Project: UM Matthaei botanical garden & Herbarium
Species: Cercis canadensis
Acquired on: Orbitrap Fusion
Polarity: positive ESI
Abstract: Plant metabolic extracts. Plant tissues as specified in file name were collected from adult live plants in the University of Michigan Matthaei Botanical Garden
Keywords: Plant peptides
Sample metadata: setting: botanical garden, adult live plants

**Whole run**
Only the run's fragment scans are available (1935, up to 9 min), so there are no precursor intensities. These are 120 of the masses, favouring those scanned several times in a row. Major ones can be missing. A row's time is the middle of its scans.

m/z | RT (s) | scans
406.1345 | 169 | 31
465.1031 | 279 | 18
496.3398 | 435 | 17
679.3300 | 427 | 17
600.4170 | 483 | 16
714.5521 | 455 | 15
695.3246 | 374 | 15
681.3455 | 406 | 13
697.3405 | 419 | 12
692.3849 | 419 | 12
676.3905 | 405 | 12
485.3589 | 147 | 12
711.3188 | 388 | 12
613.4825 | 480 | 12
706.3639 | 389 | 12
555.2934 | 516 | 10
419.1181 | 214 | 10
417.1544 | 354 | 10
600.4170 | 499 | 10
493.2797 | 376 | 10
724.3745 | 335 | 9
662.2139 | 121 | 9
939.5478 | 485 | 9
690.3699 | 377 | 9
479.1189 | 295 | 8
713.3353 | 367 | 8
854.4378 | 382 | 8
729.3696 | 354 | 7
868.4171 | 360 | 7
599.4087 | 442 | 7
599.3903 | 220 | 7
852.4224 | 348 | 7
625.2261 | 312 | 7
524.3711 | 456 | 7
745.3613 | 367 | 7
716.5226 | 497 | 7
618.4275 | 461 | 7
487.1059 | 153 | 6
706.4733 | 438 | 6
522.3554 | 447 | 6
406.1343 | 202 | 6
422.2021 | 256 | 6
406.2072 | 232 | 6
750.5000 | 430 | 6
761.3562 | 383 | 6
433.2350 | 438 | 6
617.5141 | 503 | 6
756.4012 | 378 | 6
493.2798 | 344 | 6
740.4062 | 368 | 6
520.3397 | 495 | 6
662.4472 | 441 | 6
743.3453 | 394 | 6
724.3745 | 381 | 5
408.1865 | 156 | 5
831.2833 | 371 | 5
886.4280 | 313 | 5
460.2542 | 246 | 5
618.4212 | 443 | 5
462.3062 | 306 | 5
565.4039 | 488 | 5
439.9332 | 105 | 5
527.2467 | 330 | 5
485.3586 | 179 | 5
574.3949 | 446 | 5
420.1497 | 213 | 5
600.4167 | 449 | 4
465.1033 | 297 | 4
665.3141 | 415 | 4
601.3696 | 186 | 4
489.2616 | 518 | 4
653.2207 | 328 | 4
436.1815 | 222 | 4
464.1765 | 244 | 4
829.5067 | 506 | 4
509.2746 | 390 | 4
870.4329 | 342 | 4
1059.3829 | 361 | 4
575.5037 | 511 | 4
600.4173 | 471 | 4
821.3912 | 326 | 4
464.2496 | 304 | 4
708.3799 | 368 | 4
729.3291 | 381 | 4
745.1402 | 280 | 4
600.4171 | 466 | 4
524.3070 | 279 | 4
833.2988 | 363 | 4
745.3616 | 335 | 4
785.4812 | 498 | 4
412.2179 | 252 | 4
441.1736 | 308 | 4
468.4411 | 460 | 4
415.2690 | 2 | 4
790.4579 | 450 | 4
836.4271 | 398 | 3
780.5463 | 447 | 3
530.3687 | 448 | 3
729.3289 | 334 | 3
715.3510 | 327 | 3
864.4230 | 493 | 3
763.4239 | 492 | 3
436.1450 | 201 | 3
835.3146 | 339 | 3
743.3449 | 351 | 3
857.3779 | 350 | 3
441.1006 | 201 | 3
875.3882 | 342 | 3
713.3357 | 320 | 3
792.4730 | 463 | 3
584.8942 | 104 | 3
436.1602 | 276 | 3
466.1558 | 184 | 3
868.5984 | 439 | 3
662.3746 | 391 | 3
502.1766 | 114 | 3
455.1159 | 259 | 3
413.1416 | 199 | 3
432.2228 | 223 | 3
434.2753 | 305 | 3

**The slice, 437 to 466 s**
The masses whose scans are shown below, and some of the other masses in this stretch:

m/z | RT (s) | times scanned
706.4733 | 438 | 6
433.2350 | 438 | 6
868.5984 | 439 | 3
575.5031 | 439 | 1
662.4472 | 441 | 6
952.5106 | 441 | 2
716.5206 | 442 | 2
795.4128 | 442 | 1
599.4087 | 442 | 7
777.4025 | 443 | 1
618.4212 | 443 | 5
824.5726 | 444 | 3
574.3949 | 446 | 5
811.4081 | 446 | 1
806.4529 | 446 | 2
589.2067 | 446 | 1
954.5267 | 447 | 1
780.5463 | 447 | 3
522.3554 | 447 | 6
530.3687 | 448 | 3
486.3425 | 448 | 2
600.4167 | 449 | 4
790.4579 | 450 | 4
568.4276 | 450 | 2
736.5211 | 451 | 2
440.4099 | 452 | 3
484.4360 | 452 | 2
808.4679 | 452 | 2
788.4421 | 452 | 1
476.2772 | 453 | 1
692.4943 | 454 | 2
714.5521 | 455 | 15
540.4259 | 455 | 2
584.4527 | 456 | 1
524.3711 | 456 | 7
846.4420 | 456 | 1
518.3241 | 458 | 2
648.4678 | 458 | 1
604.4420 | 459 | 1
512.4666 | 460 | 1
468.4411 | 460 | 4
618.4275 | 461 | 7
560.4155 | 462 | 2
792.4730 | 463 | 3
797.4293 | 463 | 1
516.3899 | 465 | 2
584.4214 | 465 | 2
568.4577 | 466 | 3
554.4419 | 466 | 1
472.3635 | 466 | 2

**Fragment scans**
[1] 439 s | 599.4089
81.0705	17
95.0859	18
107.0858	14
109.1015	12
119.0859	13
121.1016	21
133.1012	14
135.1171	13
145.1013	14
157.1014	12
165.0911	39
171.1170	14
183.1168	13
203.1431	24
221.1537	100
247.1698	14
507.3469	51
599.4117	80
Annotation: Ion formula probably C40H55O4+. Confidence 0.81.

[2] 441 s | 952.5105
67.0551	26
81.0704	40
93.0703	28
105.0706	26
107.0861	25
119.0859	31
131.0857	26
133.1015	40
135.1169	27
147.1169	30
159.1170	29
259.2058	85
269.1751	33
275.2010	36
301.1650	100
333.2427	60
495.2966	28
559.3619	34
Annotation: Ion formula probably C45H78NO20+. A better scan would help confirm this. Confidence 0.88.

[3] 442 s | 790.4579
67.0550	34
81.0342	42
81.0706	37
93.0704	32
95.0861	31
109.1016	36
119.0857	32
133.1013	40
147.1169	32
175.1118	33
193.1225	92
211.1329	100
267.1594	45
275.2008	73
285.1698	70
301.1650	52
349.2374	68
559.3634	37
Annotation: Ion formula probably C39H68NO15+. Confidence 0.83.

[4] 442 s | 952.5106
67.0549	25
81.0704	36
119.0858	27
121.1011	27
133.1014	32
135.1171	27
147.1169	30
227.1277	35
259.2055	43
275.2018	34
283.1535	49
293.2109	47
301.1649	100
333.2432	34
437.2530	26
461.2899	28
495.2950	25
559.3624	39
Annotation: Ion formula probably C45H78NO20+. Confidence 0.90. Class: Steroids and steroid derivatives.

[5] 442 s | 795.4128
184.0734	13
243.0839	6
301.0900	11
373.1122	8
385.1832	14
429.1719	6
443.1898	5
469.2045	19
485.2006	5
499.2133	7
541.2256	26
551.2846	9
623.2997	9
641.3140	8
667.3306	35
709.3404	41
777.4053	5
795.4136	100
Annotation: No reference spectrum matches. No confident formula. Losses from the precursor: H2O to 777.4053.

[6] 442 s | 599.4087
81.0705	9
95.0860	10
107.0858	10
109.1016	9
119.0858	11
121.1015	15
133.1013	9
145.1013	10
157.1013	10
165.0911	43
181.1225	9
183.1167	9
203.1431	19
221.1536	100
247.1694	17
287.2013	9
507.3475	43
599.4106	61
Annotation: Peaks explained: 507.3475 C33H47O4+, 221.1536 C14H21O2+, 165.0911 C10H13O2+. Ion formula probably C40H55O4+. Confidence 0.81.

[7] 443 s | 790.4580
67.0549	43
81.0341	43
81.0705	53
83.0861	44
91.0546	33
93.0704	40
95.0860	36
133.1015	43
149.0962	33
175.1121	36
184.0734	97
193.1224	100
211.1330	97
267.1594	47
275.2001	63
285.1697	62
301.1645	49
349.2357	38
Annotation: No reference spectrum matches. No confident formula. By mass alone: 133.1015 C10H13+, 83.0861 C6H11+, 81.0705 C6H9+, 81.0341 C5H5O+, 67.0549 C5H7+.

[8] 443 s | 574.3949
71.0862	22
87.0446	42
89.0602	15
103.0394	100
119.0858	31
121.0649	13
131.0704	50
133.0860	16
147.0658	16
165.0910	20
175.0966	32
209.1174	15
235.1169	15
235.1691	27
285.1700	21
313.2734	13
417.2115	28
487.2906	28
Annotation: C30H56NO9+; most likely C30H52O9 as [M+NH4]+. No structure assigned. Confidence 0.90. Class: Benzene and substituted derivatives.

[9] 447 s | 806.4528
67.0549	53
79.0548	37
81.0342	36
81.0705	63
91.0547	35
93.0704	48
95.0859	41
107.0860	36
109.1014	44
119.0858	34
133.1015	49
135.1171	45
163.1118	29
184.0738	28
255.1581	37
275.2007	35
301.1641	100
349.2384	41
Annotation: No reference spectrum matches. No confident formula. By mass alone: 135.1171 C10H15+, 133.1015 C10H13+, 93.0704 C7H9+, 81.0705 C6H9+, 67.0549 C5H7+.

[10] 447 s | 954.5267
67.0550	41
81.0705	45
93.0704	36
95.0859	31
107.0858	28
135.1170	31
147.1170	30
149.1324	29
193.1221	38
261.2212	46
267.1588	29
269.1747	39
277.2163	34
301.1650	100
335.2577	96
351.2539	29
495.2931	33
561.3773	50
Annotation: Fragment formulas: 301.1650 C15H25O6+, 81.0705 C6H9+, 67.0550 C5H7+. Ion formula probably C45H80NO20+. Confidence 0.61.

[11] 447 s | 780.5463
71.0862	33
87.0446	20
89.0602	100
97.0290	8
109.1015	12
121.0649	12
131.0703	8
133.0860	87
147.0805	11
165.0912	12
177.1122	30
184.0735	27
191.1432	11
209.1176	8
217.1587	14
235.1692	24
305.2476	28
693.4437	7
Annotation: Tentatively CCC(C)(C)c1ccc(OCCOCCOCCOCCOCCOCCOCCOCCOCCOCCOCCOCCO)c(C(C)(C)CC)c1 (C40H74O13, [M+NH4]+). Confidence 0.66. Class: Benzene and substituted derivatives.
Chance of each structure for C40H74O13 [M+NH4]+:
- CCC(C)(C)c1ccc(OCCOCCOCCOCCOCCOCCOCCOCCOCCOCCOCCOCCO)c(C(C)(C)CC)c1 (66%)
- none of these (34%)

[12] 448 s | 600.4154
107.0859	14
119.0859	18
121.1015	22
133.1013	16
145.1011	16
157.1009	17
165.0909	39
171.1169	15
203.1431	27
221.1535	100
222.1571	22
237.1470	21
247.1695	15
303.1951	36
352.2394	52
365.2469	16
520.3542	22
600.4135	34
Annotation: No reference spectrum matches. No confident formula. By mass alone: 133.1013 C10H13+, 121.1015 C9H13+, 119.0859 C9H11+, 107.0859 C8H11+.

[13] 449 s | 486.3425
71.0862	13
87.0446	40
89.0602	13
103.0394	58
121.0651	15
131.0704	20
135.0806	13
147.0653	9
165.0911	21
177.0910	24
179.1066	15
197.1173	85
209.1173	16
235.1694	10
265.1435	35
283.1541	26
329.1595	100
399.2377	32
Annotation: C26H48NO7+; most likely C26H44O7 as [M+NH4]+. No structure assigned. Confidence 0.75.

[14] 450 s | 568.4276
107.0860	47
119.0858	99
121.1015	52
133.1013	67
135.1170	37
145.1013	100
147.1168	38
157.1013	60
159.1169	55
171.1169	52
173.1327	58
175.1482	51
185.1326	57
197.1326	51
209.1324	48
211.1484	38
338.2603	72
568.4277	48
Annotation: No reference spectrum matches. No confident formula. By mass alone: 173.1327 C13H17+, 145.1013 C11H13+, 133.1013 C10H13+, 121.1015 C9H13+, 119.0858 C9H11+.

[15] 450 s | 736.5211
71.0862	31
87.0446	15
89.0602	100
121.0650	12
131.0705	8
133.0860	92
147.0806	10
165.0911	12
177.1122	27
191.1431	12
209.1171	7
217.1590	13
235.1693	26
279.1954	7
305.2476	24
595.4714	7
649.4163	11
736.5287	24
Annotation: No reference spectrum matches. No confident formula. By mass alone: 133.0860 C6H13O3+, 121.0650 C8H9O+, 89.0602 C4H9O2+, 87.0446 C4H7O2+, 71.0862 C5H11+. Commonly read as 133.0860 (polyethylene glycol unit), 89.0602 (polyethylene glycol unit), though other structures fit.

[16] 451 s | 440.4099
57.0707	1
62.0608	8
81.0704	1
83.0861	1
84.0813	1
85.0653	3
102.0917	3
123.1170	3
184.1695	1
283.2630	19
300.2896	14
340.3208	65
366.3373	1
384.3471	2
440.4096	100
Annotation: Fragment formulas: 123.1170 C9H15+, 102.0917 C5H12NO+, 85.0653 C5H9O+, 62.0608 C2H8NO+. C27H54NO3+; most likely C27H53NO3 as [M+H]+. No structure assigned.

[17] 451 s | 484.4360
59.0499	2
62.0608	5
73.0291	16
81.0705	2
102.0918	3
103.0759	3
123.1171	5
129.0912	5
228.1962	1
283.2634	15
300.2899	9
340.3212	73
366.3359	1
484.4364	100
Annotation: The ion is C29H58NO4+.

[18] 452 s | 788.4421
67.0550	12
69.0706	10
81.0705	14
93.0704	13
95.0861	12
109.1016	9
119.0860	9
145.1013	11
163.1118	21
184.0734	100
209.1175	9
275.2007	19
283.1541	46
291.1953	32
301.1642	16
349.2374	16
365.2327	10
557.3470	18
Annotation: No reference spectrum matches. No confident formula. By mass alone: 145.1013 C11H13+, 119.0860 C9H11+, 95.0861 C7H11+, 93.0704 C7H9+, 81.0705 C6H9+.

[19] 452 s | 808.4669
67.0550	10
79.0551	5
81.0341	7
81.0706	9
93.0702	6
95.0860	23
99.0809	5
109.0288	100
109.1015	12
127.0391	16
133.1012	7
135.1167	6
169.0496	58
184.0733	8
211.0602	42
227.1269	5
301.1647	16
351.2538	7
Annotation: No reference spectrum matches. No confident formula. By mass alone: 127.0391 C6H7O3+, 109.1015 C8H13+, 109.0288 C6H5O2+, 95.0860 C7H11+, 81.0706 C6H9+.

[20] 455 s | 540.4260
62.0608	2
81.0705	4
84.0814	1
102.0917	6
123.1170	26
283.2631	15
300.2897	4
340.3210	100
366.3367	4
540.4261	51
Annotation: Assigned ions: 123.1170 C9H15+, 102.0917 C5H12NO+. The ion is C31H58NO6+.

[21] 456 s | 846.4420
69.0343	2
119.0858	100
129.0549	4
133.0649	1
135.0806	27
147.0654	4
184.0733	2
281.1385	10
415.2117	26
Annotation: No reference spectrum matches. No confident formula. By mass alone: 135.0806 C9H11O+, 119.0858 C9H11+.

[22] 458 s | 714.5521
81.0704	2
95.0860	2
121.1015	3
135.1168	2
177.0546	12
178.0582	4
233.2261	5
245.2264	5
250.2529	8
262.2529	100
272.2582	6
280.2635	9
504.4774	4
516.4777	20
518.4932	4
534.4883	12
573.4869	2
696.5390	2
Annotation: The ion is C40H76NO9+.

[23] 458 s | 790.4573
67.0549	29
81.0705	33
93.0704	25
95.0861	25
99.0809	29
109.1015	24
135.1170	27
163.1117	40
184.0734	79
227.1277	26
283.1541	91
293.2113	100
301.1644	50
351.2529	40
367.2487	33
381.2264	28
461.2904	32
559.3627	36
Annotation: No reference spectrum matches. No confident formula. By mass alone: 135.1170 C10H15+, 99.0809 C6H11O+, 93.0704 C7H9+, 81.0705 C6H9+, 67.0549 C5H7+.

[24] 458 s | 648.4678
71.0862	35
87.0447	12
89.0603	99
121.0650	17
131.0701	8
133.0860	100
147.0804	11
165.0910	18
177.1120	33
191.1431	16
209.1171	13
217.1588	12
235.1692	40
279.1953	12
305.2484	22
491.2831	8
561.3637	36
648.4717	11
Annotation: [M+NH4]+ of C34H62O10, probably CCC(C)(C)c1ccc(OCCOCCOCCOCCOCCOCCOCCOCCOCCO)c(C(C)(C)CC)c1. Confidence 0.70. Class: Benzene and substituted derivatives.
Chance of each structure for C34H62O10 [M+NH4]+:
- CCC(C)(C)c1ccc(OCCOCCOCCOCCOCCOCCOCCOCCOCCO)c(C(C)(C)CC)c1 (70%)
- none of these (30%)

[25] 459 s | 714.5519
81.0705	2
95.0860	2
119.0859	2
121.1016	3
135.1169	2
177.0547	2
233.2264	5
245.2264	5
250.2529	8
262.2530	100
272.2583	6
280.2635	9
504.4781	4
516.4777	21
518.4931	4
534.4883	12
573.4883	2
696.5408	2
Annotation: Assigned ions: 262.2530 C18H32N+, 250.2529 C17H32N+. A weak lead: HexCer 34:2;O3, C40H75NO9, [M+H]+. Confidence 0.63.

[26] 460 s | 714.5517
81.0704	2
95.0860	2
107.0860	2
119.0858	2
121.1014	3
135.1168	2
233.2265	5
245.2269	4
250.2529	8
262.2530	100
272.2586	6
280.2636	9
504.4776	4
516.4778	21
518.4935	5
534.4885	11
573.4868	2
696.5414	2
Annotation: Fragment formulas: 534.4885 C34H64NO3+, 516.4778 C34H62NO2+, 280.2636 C18H34NO+, 262.2530 C18H32N+. A weak lead: HexCer 34:2;O3, C40H75NO9, [M+H]+. Confidence 0.63.

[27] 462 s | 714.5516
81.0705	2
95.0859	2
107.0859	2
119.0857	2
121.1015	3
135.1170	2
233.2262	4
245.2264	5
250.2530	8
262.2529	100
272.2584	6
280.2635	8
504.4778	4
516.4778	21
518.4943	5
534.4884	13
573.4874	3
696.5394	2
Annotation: A weak lead: HexCer 34:2;O3, C40H75NO9, [M+H]+. Confidence 0.63.

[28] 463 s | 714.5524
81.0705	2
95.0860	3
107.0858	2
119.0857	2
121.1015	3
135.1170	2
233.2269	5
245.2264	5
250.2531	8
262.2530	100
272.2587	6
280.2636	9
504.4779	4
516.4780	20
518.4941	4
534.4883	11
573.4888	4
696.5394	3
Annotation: Fragments: 516.4780 C34H62NO2+, 280.2636 C18H34NO+, 262.2530 C18H32N+, 250.2531 C17H32N+. A weak lead: HexCer 34:2;O3, C40H75NO9, [M+H]+. Confidence 0.63.

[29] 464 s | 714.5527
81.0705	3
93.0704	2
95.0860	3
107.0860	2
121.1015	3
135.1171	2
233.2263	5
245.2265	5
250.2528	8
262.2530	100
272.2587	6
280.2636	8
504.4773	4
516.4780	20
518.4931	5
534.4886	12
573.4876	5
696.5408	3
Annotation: A weak lead: HexCer 34:2;O3, C40H75NO9, [M+H]+. Confidence 0.63.

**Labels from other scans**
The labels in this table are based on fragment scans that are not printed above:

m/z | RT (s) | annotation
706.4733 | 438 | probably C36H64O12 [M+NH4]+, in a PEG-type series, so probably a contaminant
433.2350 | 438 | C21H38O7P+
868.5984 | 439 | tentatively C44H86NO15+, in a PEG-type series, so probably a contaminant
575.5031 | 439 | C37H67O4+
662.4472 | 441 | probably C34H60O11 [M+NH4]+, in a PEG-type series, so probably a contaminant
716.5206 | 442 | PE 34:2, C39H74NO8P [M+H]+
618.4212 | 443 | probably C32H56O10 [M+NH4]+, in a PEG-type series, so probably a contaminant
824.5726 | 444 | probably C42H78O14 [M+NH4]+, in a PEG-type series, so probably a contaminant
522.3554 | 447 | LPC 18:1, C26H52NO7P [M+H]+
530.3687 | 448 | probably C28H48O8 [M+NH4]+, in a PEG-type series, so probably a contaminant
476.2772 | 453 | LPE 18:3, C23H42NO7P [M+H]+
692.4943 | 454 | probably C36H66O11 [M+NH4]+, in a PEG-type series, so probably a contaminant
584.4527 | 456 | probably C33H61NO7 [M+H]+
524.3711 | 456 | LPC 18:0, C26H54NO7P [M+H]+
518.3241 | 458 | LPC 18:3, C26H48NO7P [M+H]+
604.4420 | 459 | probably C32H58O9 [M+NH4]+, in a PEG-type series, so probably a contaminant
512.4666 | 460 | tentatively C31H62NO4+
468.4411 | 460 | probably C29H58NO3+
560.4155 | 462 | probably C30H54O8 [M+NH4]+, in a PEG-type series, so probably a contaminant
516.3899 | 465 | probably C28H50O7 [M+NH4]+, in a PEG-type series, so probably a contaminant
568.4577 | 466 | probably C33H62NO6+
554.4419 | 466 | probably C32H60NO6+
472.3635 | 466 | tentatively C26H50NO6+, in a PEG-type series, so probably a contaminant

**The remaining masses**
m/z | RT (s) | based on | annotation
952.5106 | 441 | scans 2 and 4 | tentatively C45H78NO20+
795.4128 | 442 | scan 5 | unassigned
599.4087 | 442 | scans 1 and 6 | tentatively C40H55O4+
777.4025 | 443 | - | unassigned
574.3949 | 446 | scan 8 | probably C30H52O9 [M+NH4]+, in a PEG-type series, so probably a contaminant
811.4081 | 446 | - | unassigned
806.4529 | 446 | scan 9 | unassigned
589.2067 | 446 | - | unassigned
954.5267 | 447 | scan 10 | tentatively C45H80NO20+
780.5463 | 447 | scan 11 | tentatively CCC(C)(C)c1ccc(OCCOCCOCCOCCOCCOCCOCCOCCOCCOCCOCCOCCO)c(C(C)(C)CC)c1, C40H74O13 [M+NH4]+, usually a lab contaminant
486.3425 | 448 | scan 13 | probably C26H44O7 [M+NH4]+, in a PEG-type series, so probably a contaminant
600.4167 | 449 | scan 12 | unassigned
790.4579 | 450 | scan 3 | tentatively C39H68NO15+
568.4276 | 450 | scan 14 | unassigned
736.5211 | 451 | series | probably an ethoxylated polymer, in a series with steps of C2H4O
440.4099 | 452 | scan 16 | probably C27H53NO3 [M+H]+
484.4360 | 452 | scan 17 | probably C29H58NO4+
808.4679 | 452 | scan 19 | unassigned
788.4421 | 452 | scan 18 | unassigned
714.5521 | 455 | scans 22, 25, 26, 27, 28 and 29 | tentatively HexCer 34:2;O3, C40H75NO9 [M+H]+
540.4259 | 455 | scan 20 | probably C31H58NO6+
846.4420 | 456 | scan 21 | unassigned
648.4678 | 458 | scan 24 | likely CCC(C)(C)c1ccc(OCCOCCOCCOCCOCCOCCOCCOCCOCCO)c(C(C)(C)CC)c1, C34H62O10 [M+NH4]+, usually a lab contaminant
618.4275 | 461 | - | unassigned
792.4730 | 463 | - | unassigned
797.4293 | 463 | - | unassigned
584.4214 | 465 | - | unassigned